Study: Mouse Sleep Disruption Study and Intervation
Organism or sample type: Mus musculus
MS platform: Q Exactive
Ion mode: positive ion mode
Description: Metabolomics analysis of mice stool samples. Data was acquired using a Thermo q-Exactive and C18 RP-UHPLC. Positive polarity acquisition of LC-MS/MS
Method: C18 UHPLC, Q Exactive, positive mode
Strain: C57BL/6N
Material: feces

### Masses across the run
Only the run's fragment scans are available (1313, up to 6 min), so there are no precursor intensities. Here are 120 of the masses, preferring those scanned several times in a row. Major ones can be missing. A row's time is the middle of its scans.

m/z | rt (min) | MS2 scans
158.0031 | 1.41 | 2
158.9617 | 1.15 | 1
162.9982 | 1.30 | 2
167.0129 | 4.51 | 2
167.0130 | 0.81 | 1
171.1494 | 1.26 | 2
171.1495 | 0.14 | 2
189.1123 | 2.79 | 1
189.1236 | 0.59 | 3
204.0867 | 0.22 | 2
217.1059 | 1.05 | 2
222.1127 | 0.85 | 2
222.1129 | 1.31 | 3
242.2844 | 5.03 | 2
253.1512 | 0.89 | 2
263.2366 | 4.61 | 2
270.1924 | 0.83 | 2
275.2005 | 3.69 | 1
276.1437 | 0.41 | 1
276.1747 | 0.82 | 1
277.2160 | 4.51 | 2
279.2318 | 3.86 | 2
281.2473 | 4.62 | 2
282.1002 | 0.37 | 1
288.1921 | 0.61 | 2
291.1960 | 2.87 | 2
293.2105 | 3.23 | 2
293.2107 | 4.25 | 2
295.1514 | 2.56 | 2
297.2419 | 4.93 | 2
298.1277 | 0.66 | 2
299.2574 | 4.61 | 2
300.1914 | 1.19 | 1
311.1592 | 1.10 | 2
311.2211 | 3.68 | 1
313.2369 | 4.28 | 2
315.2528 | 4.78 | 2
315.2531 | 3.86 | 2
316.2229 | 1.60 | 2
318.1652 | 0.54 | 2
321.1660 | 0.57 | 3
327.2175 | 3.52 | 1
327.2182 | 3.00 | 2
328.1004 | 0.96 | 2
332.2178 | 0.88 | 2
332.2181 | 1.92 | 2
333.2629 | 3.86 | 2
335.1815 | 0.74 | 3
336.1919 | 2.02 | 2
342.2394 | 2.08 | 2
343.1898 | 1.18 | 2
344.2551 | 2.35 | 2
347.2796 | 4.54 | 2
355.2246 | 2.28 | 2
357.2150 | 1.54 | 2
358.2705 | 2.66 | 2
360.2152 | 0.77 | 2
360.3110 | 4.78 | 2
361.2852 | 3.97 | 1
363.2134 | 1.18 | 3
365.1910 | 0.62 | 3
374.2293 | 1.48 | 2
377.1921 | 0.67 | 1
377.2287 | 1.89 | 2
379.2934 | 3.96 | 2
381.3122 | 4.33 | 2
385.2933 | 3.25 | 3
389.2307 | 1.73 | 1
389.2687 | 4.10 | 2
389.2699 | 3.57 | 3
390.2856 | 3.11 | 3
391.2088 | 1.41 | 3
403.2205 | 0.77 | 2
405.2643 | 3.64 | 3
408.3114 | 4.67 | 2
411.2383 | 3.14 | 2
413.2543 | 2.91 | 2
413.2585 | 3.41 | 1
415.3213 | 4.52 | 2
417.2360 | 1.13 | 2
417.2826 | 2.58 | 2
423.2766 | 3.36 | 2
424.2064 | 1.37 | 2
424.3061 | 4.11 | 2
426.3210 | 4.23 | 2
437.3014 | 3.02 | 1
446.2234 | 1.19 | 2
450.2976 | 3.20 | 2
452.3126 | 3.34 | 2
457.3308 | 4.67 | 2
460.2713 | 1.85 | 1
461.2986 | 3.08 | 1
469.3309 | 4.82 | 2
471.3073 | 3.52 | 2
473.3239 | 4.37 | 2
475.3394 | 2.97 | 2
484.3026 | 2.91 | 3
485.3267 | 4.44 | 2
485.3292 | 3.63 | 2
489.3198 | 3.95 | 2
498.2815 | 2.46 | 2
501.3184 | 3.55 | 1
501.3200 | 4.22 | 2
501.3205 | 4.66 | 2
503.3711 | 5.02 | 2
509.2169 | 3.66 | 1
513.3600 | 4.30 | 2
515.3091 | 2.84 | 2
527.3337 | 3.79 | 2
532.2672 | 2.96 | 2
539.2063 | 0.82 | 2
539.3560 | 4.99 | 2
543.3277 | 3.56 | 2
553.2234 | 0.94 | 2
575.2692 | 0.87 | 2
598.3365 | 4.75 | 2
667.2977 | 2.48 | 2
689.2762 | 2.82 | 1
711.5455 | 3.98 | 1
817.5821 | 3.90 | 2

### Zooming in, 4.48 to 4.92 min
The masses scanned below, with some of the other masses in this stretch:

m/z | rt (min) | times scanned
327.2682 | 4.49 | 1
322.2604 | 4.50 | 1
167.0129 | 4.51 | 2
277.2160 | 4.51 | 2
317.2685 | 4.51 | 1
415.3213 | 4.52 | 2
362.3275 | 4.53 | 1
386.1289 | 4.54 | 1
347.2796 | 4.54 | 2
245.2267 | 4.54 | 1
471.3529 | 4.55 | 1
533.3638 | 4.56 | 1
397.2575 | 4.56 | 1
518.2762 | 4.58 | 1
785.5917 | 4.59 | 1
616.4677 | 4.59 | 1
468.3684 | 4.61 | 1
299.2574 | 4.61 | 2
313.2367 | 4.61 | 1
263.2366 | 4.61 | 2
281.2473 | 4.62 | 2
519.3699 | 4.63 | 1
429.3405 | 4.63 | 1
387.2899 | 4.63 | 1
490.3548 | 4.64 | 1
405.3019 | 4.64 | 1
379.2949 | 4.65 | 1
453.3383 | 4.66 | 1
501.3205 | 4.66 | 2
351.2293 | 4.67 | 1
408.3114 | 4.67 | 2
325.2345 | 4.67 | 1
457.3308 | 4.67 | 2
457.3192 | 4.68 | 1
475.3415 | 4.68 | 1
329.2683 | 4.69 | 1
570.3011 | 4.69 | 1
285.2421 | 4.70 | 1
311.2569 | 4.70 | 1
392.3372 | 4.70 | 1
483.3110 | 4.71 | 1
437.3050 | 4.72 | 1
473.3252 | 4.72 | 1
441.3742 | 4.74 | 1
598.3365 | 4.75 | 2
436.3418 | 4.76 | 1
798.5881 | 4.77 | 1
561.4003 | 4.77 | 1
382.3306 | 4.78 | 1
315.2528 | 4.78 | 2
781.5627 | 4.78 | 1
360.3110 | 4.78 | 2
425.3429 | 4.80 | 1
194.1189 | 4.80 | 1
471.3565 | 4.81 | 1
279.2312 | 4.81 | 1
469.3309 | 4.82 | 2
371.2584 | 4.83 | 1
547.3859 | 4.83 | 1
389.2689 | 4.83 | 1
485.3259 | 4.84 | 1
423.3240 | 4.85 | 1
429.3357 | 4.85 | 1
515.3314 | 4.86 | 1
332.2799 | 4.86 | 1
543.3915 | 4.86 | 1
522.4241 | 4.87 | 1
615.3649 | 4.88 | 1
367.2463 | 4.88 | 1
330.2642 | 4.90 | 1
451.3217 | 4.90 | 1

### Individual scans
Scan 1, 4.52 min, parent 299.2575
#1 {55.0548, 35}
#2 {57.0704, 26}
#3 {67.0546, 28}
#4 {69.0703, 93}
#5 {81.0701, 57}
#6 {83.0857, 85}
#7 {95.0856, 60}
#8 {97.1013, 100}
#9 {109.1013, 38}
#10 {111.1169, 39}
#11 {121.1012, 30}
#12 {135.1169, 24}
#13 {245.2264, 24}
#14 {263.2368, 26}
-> Composition C18H35O3+; not identified further.
Peaks:
263.2368 C18H31O+ loss of 2 H2O
245.2264 C18H29+ loss of 3 H2O
135.1169 C10H15+
121.1012 C9H13+
111.1169 C8H15+
109.1013 C8H13+
97.1013 C7H13+
95.0856 C7H11+
83.0857 C6H11+
81.0701 C6H9+
69.0703 C5H9+
67.0546 C5H7+
57.0704 C4H9+
55.0548 C4H7+

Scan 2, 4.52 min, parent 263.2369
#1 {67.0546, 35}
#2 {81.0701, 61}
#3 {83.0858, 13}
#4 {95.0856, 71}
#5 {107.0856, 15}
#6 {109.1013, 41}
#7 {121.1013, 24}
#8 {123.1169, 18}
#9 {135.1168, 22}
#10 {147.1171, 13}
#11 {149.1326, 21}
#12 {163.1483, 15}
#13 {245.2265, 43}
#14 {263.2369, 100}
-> Composition C18H31O+; not identified further.
Peaks:
263.2369 precursor
245.2265 C18H29+ loss of H2O
163.1483 C12H19+
149.1326 C11H17+
147.1171 C11H15+
135.1168 C10H15+
123.1169 C9H15+
121.1013 C9H13+
109.1013 C8H13+
107.0856 C8H11+
95.0856 C7H11+
83.0858 C6H11+
81.0701 C6H9+
67.0546 C5H7+

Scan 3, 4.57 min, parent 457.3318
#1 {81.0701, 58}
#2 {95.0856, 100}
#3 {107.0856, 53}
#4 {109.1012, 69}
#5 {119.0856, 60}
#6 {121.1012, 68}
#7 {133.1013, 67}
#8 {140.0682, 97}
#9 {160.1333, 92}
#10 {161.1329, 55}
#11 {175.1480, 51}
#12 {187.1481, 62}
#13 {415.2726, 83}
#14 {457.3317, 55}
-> Composition C29H45O4+; not identified further.
Peaks:
457.3317 precursor
187.1481 C14H19+
175.1480 C13H19+
161.1329 C12H17+
133.1013 C10H13+
121.1012 C9H13+
119.0856 C9H11+
109.1012 C8H13+
107.0856 C8H11+
95.0856 C7H11+
81.0701 C6H9+

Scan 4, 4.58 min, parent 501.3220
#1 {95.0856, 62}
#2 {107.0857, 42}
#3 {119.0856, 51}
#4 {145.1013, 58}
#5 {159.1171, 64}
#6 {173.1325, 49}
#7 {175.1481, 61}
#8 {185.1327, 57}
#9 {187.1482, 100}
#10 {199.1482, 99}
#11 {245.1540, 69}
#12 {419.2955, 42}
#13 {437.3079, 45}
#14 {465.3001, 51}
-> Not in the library, but it fragments like ilexgeninA (CC1CCC2(C(=O)O)CCC3(C)C(=CCC4C5(C)CCC(O)C(C)(C(=O)O)C5CCC43C)C2C1(C)O) offset by -2.0157 = -H2. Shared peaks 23, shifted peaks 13. Likely C30H44O6, observed as [M+H]+. Reads as two fewer hydrogens (one more ring or double bond). The formula is firmer than the structure.
Peaks:
465.3001 C30H41O4+ loss of 2 H2O
437.3079 C29H41O3+ loss of CH2O2 + H2O
419.2955 C29H39O2+
245.1540 C16H21O2+
199.1482 C15H19+
187.1482 C14H19+
185.1327 C14H17+
175.1481 C13H19+
173.1325 C13H17+
159.1171 C12H15+
145.1013 C11H13+
119.0856 C9H11+
107.0857 C8H11+
95.0856 C7H11+

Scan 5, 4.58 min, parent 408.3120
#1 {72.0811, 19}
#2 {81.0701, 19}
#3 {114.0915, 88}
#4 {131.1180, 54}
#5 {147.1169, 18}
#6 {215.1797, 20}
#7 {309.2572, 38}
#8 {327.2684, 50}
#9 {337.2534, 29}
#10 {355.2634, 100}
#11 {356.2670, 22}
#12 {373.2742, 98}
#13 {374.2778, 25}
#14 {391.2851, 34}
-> Composition C24H42NO4+; not identified further. Likely class: Steroids and steroid derivatives.
Peaks:
391.2851 C24H39O4+ loss of NH3
373.2742 C24H37O3+ loss of H2O + NH3
355.2634 C24H35O2+ loss of 2 H2O + NH3
337.2534 C24H33O+
327.2684 C23H35O+
309.2572 C23H33+
215.1797 C16H23+
147.1169 C11H15+
81.0701 C6H9+

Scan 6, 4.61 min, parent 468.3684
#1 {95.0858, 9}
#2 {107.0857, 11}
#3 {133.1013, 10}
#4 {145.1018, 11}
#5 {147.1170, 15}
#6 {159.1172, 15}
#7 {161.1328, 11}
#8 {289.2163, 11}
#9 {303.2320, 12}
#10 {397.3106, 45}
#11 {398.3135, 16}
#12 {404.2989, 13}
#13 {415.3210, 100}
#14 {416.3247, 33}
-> [M+NH4]+ of C27H46O5, probably trihydroxycholestanoic acid, CC(CCCC(C)C1CCC2C3C(O)CC4CC(O)CCC4(C)C3CC(O)C12C)C(=O)O.
Structure candidates for C27H46O5 [M+NH4]+, most likely first:
trihydroxycholestanoic acid, CC(CCCC(C)C1CCC2C3C(O)CC4CC(O)CCC4(C)C3CC(O)C12C)C(=O)O 0.75
CC(CCCC(C)C1CC(O)C2C3C(O)CC4CC(O)CCC4(C)C3CCC12C)C(=O)O 0.03
not listed 0.22
Peaks:
415.3210 C27H43O3+ loss of 2 H2O + NH3
397.3106 C27H41O2+
161.1328 C12H17+
159.1172 C12H15+
147.1170 C11H15+
145.1018 C11H13+
133.1013 C10H13+
107.0857 C8H11+
95.0858 C7H11+

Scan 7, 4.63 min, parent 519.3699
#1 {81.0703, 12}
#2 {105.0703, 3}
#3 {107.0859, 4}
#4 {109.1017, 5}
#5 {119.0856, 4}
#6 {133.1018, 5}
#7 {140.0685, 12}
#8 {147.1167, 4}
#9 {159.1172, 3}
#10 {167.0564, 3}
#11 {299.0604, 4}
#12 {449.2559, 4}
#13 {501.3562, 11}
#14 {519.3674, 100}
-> Best ion formula, uncertain: C31H51O6+.
Structure candidates for C31H50O6 [M+H]+, most likely first:
COC(=O)C1(O)CC2(C)C(C(=O)CC3(C)C2CC(O)C2C(C4(C)CCCC(C)(C)O4)CCC23C)C1(C)C 0.12
not listed 0.88
Peaks:
519.3674 precursor
501.3562 C31H49O5+ loss of H2O
159.1172 C12H15+
147.1167 C11H15+
133.1018 C10H13+
119.0856 C9H11+
109.1017 C8H13+
107.0859 C8H11+
105.0703 C8H9+
81.0703 C6H9+

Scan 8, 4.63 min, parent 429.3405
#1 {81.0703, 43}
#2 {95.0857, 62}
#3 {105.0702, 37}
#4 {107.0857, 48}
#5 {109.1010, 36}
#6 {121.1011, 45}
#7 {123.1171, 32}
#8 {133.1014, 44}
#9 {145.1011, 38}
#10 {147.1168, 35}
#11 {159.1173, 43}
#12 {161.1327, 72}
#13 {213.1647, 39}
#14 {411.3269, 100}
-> Ranked ion formulas (unconfirmed): C25H49O3S+ 0.61. Assuming C25H49O3S+: peaks explained: 411.3269 C25H47O2S+, 213.1647 C16H21+, 161.1327 C12H17+, 159.1173 C12H15+, 147.1168 C11H15+, 145.1011 C11H13+, 133.1014 C10H13+, 123.1171 C9H15+, 121.1011 C9H13+, 109.1010 C8H13+, 107.0857 C8H11+, 105.0702 C8H9+, 95.0857 C7H11+, 81.0703 C6H9+.

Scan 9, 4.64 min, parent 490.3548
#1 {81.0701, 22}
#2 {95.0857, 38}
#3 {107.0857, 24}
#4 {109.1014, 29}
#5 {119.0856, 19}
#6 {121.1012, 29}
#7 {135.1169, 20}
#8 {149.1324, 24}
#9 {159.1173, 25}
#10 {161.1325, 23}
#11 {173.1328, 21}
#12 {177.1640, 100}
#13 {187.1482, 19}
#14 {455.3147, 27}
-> Likely formula C29H44O5 ([M+NH4]+, ion C29H48NO5+).
Peaks:
455.3147 C29H43O4+ loss of H2O + NH3
187.1482 C14H19+
177.1640 C13H21+
173.1328 C13H17+
161.1325 C12H17+
159.1173 C12H15+
149.1324 C11H17+
135.1169 C10H15+
121.1012 C9H13+
119.0856 C9H11+
109.1014 C8H13+
107.0857 C8H11+
95.0857 C7H11+
81.0701 C6H9+

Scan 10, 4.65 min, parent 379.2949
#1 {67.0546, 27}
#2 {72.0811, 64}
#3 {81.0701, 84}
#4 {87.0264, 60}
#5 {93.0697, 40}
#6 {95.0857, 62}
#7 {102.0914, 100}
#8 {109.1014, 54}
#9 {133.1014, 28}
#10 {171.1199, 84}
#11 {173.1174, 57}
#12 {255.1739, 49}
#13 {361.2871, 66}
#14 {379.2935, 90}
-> Best ion formula, uncertain: C22H39N2O3+.
Peaks:
379.2935 precursor
361.2871 C22H37N2O2+ loss of H2O
173.1174 C9H17O3+
133.1014 C10H13+
109.1014 C8H13+
102.0914 C5H12NO+
95.0857 C7H11+
93.0697 C7H9+
81.0701 C6H9+
72.0811 C4H10N+
67.0546 C5H7+

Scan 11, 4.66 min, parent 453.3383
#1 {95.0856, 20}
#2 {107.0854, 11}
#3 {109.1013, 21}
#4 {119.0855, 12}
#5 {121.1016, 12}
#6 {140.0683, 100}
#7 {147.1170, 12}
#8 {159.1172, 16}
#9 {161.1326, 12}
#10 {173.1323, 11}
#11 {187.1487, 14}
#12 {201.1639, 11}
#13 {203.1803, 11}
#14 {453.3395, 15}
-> Composition C30H45O3+; not identified further.
Peaks:
453.3395 precursor
203.1803 C15H23+
201.1639 C15H21+
187.1487 C14H19+
173.1323 C13H17+
161.1326 C12H17+
159.1172 C12H15+
147.1170 C11H15+
121.1016 C9H13+
119.0855 C9H11+
109.1013 C8H13+
107.0854 C8H11+
95.0856 C7H11+

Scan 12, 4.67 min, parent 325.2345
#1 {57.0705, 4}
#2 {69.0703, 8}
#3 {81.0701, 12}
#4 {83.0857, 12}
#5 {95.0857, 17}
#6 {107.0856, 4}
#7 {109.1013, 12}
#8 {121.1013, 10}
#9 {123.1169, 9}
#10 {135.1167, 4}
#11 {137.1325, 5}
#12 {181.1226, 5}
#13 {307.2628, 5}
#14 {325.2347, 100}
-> Best ion formula, uncertain: C17H34NaO4+.
Peaks:
325.2347 precursor
137.1325 C10H17+
135.1167 C10H15+
123.1169 C9H15+
121.1013 C9H13+
109.1013 C8H13+
107.0856 C8H11+
95.0857 C7H11+
83.0857 C6H11+
81.0701 C6H9+
69.0703 C5H9+
57.0705 C4H9+

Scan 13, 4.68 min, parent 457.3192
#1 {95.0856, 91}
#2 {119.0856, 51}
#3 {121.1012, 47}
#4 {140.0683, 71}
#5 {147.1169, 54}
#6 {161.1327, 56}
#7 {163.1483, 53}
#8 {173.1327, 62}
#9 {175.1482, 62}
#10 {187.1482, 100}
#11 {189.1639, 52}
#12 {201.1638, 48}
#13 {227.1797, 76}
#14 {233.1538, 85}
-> Ranked ion formulas (unconfirmed): C24H46N2O4P+ 0.15. Fragments with one fitting formula: 173.1327 C13H17+, 163.1483 C12H19+, 161.1327 C12H17+, 147.1169 C11H15+, 121.1012 C9H13+, 119.0856 C9H11+, 95.0856 C7H11+.

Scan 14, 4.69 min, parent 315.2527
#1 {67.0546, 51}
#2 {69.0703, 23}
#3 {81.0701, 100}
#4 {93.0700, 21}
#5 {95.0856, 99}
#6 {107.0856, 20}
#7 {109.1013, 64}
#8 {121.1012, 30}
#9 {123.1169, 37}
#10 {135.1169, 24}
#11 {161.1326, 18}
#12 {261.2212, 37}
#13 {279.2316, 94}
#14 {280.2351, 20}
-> Likely formula C18H34O4 ([M+H]+, ion C18H35O4+).
Structure candidates for C18H34O4 [M+H]+, most likely first:
18-hydroxy-(9,10)-epoxy-octadecanoate, O=C(O)CCCCCCCC1OC1CCCCCCCCO 0.10
not listed 0.90
Peaks:
279.2316 C18H31O2+ loss of 2 H2O
261.2212 C18H29O+ loss of 3 H2O
161.1326 C12H17+
135.1169 C10H15+
123.1169 C9H15+
121.1012 C9H13+
109.1013 C8H13+
107.0856 C8H11+
95.0856 C7H11+
93.0700 C7H9+
81.0701 C6H9+
69.0703 C5H9+
67.0546 C5H7+

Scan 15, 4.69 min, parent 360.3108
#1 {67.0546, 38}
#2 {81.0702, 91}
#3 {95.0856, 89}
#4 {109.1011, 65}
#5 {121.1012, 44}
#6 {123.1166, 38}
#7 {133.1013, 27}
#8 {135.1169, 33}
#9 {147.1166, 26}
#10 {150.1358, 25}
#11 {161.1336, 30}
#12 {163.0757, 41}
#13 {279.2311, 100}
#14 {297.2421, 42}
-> Likely formula C20H38O4 ([M+NH4]+, ion C20H42NO4+). This scan alone may not settle the call.
Peaks:
297.2421 C18H33O3+
279.2311 C18H31O2+
161.1336 C12H17+
147.1166 C11H15+
135.1169 C10H15+
133.1013 C10H13+
123.1166 C9H15+
121.1012 C9H13+
109.1011 C8H13+
95.0856 C7H11+
81.0702 C6H9+
67.0546 C5H7+

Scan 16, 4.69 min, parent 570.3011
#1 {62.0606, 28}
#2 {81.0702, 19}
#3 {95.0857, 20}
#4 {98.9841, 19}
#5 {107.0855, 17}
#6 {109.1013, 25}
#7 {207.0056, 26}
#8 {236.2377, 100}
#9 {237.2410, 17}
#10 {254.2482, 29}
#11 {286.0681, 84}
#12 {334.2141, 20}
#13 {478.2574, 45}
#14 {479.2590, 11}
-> Fragments with one fitting formula: 109.1013 C8H13+, 107.0855 C8H11+, 95.0857 C7H11+, 81.0702 C6H9+, 62.0606 C2H8NO+.

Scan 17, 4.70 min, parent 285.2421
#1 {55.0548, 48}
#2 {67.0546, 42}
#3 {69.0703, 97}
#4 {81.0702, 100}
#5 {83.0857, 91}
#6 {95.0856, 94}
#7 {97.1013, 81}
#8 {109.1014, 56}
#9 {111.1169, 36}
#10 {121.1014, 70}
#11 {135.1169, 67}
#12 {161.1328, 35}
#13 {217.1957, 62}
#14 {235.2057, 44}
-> Composition C17H33O3+; not identified further.
Peaks:
235.2057 C16H27O+
217.1957 C16H25+
135.1169 C10H15+
121.1014 C9H13+
111.1169 C8H15+
109.1014 C8H13+
97.1013 C7H13+
95.0856 C7H11+
83.0857 C6H11+
81.0702 C6H9+
69.0703 C5H9+
67.0546 C5H7+
55.0548 C4H7+

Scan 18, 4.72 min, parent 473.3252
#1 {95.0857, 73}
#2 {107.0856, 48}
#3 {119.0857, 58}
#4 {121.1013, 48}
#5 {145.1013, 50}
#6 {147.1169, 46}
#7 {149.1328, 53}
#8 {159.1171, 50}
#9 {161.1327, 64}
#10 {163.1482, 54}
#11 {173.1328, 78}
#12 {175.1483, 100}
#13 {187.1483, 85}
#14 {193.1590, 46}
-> Likely formula C29H44O5 ([M+H]+, ion C29H45O5+).
Peaks:
193.1590 C13H21O+
187.1483 C14H19+
175.1483 C13H19+
173.1328 C13H17+
163.1482 C12H19+
161.1327 C12H17+
159.1171 C12H15+
149.1328 C11H17+
147.1169 C11H15+
145.1013 C11H13+
121.1013 C9H13+
119.0857 C9H11+
107.0856 C8H11+
95.0857 C7H11+

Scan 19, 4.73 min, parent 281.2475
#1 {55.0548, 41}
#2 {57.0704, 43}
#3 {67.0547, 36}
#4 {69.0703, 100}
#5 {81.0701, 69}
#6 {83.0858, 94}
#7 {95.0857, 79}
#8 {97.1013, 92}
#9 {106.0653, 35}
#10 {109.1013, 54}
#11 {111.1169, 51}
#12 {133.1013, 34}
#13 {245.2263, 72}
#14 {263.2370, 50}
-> Composition C18H33O2+; not identified further.
Peaks:
263.2370 C18H31O+ loss of H2O
245.2263 C18H29+ loss of 2 H2O
133.1013 C10H13+
111.1169 C8H15+
109.1013 C8H13+
97.1013 C7H13+
95.0857 C7H11+
83.0858 C6H11+
81.0701 C6H9+
69.0703 C5H9+
67.0547 C5H7+
57.0704 C4H9+
55.0548 C4H7+

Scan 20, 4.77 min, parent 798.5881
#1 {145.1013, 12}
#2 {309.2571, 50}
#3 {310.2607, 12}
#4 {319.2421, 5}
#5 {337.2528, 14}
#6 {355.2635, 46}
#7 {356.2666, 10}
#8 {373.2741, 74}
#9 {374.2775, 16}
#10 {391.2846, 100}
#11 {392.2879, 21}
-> [2M+NH4]+ of C24H38O4; probably 12-Ketolithocholic acid, CC(CCC(=O)O)C1CCC2C3CCC4CC(O)CCC4(C)C3CC(=O)C12C or a near isomer. Another ion of the same compound would help confirm this.
Peaks:
391.2846 C24H39O4+
373.2741 C24H37O3+
355.2635 C24H35O2+
337.2528 C24H33O+
319.2421 C24H31+
309.2571 C23H33+
145.1013 C11H13+

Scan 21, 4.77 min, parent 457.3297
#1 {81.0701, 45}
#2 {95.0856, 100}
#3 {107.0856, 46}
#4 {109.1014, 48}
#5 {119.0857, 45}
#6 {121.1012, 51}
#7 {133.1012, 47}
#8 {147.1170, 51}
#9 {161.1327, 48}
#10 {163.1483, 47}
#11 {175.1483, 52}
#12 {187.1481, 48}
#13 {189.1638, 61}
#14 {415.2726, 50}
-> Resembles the [M+H-H2O]+ spectrum of Asiatic Acid (CC1CCC2(C(=O)O)CCC3(C)C(=CCC4C5(C)CC(O)C(O)C(C)(CO)C5CCC43C)C2C1C, m/z 471.3469); the precursor differs by -CH2. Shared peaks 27, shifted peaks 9. Ion formula C29H45O4+. The scaffold is a hypothesis.
Peaks:
189.1638 C14H21+
187.1481 C14H19+
175.1483 C13H19+
163.1483 C12H19+
161.1327 C12H17+
147.1170 C11H15+
133.1012 C10H13+
121.1012 C9H13+
119.0857 C9H11+
109.1014 C8H13+
107.0856 C8H11+
95.0856 C7H11+
81.0701 C6H9+

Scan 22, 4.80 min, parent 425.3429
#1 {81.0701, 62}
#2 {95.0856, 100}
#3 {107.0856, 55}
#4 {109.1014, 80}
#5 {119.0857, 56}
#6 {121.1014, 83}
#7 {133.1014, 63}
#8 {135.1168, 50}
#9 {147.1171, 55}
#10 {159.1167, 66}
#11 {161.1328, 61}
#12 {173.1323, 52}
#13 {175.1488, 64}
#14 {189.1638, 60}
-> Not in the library, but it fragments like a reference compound (CC(=CCCC(C)C1CCC2(C)C3=CCC4C(C)(C)C(=O)CCC4(C)C3CCC12C)C(=O)O) offset by -30.0106 = -CH2O. (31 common, 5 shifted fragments) That gives C29H44O2 ([M+H]+). The formula is firmer than the structure.
Peaks:
189.1638 C14H21+
175.1488 C13H19+
173.1323 C13H17+
161.1328 C12H17+
159.1167 C12H15+
147.1171 C11H15+
135.1168 C10H15+
133.1014 C10H13+
121.1014 C9H13+
119.0857 C9H11+
109.1014 C8H13+
107.0856 C8H11+
95.0856 C7H11+
81.0701 C6H9+

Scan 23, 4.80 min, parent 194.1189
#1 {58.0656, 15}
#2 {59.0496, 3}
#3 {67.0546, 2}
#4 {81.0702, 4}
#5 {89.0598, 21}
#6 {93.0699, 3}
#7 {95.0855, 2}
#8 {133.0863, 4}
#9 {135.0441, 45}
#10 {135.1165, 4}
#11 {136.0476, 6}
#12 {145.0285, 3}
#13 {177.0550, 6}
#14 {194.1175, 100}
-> Composition C11H16NO2+; not identified further.
Structure candidates for C11H16NO2 [M]+, most likely first:
(4-carboxyphenyl)methyl-trimethylazanium, C[N+](C)(C)Cc1ccc(C(=O)O)cc1 0.15
not listed 0.85
Peaks:
194.1175 precursor
135.1165 C10H15+ loss of CHNO2
135.0441 C8H7O2+ loss of C3H9N
95.0855 C7H11+ loss of C4H5NO2
93.0699 C7H9+
81.0702 C6H9+
67.0546 C5H7+
59.0496 C3H7O+
58.0656 C3H8N+

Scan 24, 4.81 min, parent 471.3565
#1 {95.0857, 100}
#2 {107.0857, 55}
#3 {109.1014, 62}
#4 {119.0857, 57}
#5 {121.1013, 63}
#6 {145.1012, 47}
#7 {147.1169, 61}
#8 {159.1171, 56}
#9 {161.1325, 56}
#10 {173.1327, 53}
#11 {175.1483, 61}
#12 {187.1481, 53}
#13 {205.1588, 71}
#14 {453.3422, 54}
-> Level 4: C29H47N2O3+.
Peaks:
205.1588 C14H21O+
187.1481 C14H19+
175.1483 C13H19+
173.1327 C13H17+
161.1325 C12H17+
159.1171 C12H15+
147.1169 C11H15+
145.1012 C11H13+
121.1013 C9H13+
119.0857 C9H11+
109.1014 C8H13+
107.0857 C8H11+
95.0857 C7H11+

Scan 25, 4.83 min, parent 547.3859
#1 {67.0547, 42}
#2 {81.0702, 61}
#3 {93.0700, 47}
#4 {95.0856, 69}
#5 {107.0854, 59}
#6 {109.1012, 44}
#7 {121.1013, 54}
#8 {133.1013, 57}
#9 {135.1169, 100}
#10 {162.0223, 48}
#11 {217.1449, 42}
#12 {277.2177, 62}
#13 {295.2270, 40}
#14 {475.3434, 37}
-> Ranked ion formulas (unconfirmed): C29H55O9+ 0.27. Fragments with one fitting formula: 135.1169 C10H15+, 133.1013 C10H13+, 121.1013 C9H13+, 109.1012 C8H13+, 107.0854 C8H11+, 95.0856 C7H11+, 93.0700 C7H9+, 81.0702 C6H9+, 67.0547 C5H7+.

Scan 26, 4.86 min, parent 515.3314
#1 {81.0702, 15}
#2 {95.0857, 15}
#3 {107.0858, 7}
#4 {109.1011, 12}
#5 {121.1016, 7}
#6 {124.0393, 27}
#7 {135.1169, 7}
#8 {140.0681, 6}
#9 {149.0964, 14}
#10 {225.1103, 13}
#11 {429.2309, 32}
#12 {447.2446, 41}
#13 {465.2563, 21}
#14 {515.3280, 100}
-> Fragments with one fitting formula: 135.1169 C10H15+, 121.1016 C9H13+, 109.1011 C8H13+, 107.0858 C8H11+, 95.0857 C7H11+, 81.0702 C6H9+.

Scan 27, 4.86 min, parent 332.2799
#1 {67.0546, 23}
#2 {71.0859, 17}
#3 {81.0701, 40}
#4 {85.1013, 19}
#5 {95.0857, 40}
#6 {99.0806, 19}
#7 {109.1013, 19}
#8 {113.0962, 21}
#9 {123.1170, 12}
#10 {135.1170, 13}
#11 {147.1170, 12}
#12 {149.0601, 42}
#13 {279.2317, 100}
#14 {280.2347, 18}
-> Appears at about the same time as scan 14, and the two masses fit one molecule, C18H34O4, as [M+H]+ there and [M+NH4]+ here. The ion is then C18H38NO4+.
Peaks:
279.2317 C18H31O2+ loss of 2 H2O + NH3
147.1170 C11H15+
135.1170 C10H15+
123.1170 C9H15+
113.0962 C7H13O+
109.1013 C8H13+
99.0806 C6H11O+
95.0857 C7H11+
85.1013 C6H13+
81.0701 C6H9+
71.0859 C5H11+
67.0546 C5H7+

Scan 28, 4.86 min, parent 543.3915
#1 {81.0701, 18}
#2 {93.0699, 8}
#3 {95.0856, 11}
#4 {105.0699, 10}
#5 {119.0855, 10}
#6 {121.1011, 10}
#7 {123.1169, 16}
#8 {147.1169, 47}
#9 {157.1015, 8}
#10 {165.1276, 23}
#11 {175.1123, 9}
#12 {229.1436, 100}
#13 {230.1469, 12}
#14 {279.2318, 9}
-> Best ion formula, uncertain: C30H55O8+.
Peaks:
279.2318 C18H31O2+
229.1436 C12H21O4+
175.1123 C12H15O+
165.1276 C11H17O+
157.1015 C12H13+
147.1169 C11H15+
123.1169 C9H15+
121.1011 C9H13+
119.0855 C9H11+
105.0699 C8H9+
95.0856 C7H11+
93.0699 C7H9+
81.0701 C6H9+

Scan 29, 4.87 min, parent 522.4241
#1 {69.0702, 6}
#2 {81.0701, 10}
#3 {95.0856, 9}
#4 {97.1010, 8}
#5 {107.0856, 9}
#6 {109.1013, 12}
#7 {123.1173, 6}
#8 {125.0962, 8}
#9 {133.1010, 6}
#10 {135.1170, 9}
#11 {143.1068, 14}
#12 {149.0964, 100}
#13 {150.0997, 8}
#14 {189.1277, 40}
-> Fragments with one fitting formula: 135.1170 C10H15+, 133.1010 C10H13+, 123.1173 C9H15+, 109.1013 C8H13+, 107.0856 C8H11+, 97.1010 C7H13+, 95.0856 C7H11+, 81.0701 C6H9+, 69.0702 C5H9+.

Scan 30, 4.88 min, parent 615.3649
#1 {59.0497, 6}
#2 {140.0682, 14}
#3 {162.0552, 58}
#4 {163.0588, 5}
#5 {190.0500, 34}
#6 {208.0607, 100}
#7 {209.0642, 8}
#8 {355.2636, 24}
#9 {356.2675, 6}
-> Best ion formula, uncertain: C34H51N2O8+.
Peaks:
355.2636 C24H35O2+
208.0607 C10H10NO4+
190.0500 C10H8NO3+
162.0552 C9H8NO2+
59.0497 C3H7O+

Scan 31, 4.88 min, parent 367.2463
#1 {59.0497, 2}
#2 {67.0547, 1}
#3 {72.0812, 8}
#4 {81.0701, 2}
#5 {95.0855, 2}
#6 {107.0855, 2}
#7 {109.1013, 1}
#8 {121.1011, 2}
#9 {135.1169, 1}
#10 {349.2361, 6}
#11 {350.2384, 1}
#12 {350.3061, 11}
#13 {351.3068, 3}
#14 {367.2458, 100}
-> Composition C19H36NaO5+; not identified further.

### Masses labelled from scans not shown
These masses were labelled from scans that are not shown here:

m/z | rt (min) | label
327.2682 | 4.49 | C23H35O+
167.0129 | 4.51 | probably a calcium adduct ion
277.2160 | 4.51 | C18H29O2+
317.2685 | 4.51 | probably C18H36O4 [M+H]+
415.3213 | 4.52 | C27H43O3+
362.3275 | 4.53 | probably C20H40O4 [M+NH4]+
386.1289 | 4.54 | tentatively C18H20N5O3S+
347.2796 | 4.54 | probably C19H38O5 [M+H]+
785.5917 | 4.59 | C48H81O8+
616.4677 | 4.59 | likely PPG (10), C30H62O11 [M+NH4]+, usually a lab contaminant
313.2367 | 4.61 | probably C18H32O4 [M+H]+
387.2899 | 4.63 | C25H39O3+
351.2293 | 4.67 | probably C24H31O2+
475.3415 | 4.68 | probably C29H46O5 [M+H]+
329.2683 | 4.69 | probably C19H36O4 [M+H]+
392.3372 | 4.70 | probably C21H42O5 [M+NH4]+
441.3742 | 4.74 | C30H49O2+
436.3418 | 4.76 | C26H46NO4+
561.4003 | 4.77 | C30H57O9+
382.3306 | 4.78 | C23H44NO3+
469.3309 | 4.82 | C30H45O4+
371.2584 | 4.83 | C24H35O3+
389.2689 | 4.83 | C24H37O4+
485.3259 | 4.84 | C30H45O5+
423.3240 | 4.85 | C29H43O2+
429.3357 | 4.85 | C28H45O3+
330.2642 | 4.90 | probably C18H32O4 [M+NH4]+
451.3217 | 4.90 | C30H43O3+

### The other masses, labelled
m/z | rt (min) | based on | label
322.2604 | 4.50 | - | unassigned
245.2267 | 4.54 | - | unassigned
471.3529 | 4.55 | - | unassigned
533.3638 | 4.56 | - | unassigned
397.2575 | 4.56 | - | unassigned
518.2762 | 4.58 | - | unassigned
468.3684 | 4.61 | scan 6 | likely trihydroxycholestanoic acid, C27H46O5 [M+NH4]+
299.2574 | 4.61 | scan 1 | C18H35O3+
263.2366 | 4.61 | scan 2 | C18H31O+
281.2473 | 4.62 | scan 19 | C18H33O2+
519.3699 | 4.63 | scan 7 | tentatively C31H51O6+
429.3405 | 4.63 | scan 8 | unassigned
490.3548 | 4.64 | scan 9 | probably C29H44O5 [M+NH4]+
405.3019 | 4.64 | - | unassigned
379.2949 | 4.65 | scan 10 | tentatively C22H39N2O3+
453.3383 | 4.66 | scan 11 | C30H45O3+
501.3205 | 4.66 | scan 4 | probably C30H44O6 [M+H]+
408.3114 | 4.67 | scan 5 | C24H42NO4+
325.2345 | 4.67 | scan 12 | tentatively C17H34NaO4+
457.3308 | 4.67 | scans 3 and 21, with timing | probably [M+H-H2O]+ of the molecule that gives 475.3415 (C29H46O5)
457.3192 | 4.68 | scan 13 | unassigned
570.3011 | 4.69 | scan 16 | unassigned
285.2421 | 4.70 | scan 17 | C17H33O3+
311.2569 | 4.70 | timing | probably [M+H-H2O]+ of the molecule that gives 329.2683 (C19H36O4)
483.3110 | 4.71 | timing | probably [M+H-H2O]+ of the molecule that gives 501.3205 (C30H44O6)
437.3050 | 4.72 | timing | probably [M+H-2H2O]+ of the molecule that gives 473.3252 (C29H44O5)
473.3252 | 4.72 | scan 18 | probably C29H44O5 [M+H]+
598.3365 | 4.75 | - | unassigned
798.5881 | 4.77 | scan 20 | likely 12-Ketolithocholic acid or an isomer, C24H38O4 [2M+NH4]+
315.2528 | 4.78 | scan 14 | probably C18H34O4 [M+H]+
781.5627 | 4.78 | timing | probably [2M+H]+ of the molecule that gives 798.5881 (likely 12-Ketolithocholic acid or an isomer)
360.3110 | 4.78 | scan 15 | probably C20H38O4 [M+NH4]+
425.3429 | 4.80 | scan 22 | probably C29H44O2 [M+H]+
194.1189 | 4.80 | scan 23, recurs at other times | C11H16NO2+ (perhaps background, or a peak's tail)
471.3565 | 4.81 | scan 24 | C29H47N2O3+
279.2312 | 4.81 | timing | probably [M+H-2H2O]+ of the molecule that gives 315.2528 (C18H34O4)
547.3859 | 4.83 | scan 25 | unassigned
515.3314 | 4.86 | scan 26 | unassigned
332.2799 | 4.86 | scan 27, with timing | probably [M+NH4]+ of the molecule that gives 315.2528 (C18H34O4)
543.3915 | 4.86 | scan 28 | tentatively C30H55O8+
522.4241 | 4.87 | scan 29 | unassigned
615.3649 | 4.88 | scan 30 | tentatively C34H51N2O8+
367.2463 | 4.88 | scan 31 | probably C19H36NaO5+

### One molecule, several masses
- At 4.66 min, 2 masses probably come from one molecule, C30H44O6: 501.3205 [M+H]+ and 483.3110 [M+H-H2O]+.
- At 4.68 min, 2 masses probably come from one molecule, C29H46O5: 475.3415 [M+H]+ and 457.3308 [M+H-H2O]+.
- At 4.69 min, 2 masses probably come from one molecule, C19H36O4: 329.2683 [M+H]+ and 311.2569 [M+H-H2O]+.
- At 4.72 min, 2 masses probably come from one molecule, C29H44O5: 473.3252 [M+H]+ and 437.3050 [M+H-2H2O]+.
- At 4.77 min, 2 masses probably come from one molecule, likely 12-Ketolithocholic acid or an isomer (C24H38O4): 798.5881 [2M+NH4]+ and 781.5627 [2M+H]+.
- At 4.78 min, 3 masses probably come from one molecule, C18H34O4: 315.2528 [M+H]+, 332.2799 [M+NH4]+ and 279.2312 [M+H-2H2O]+.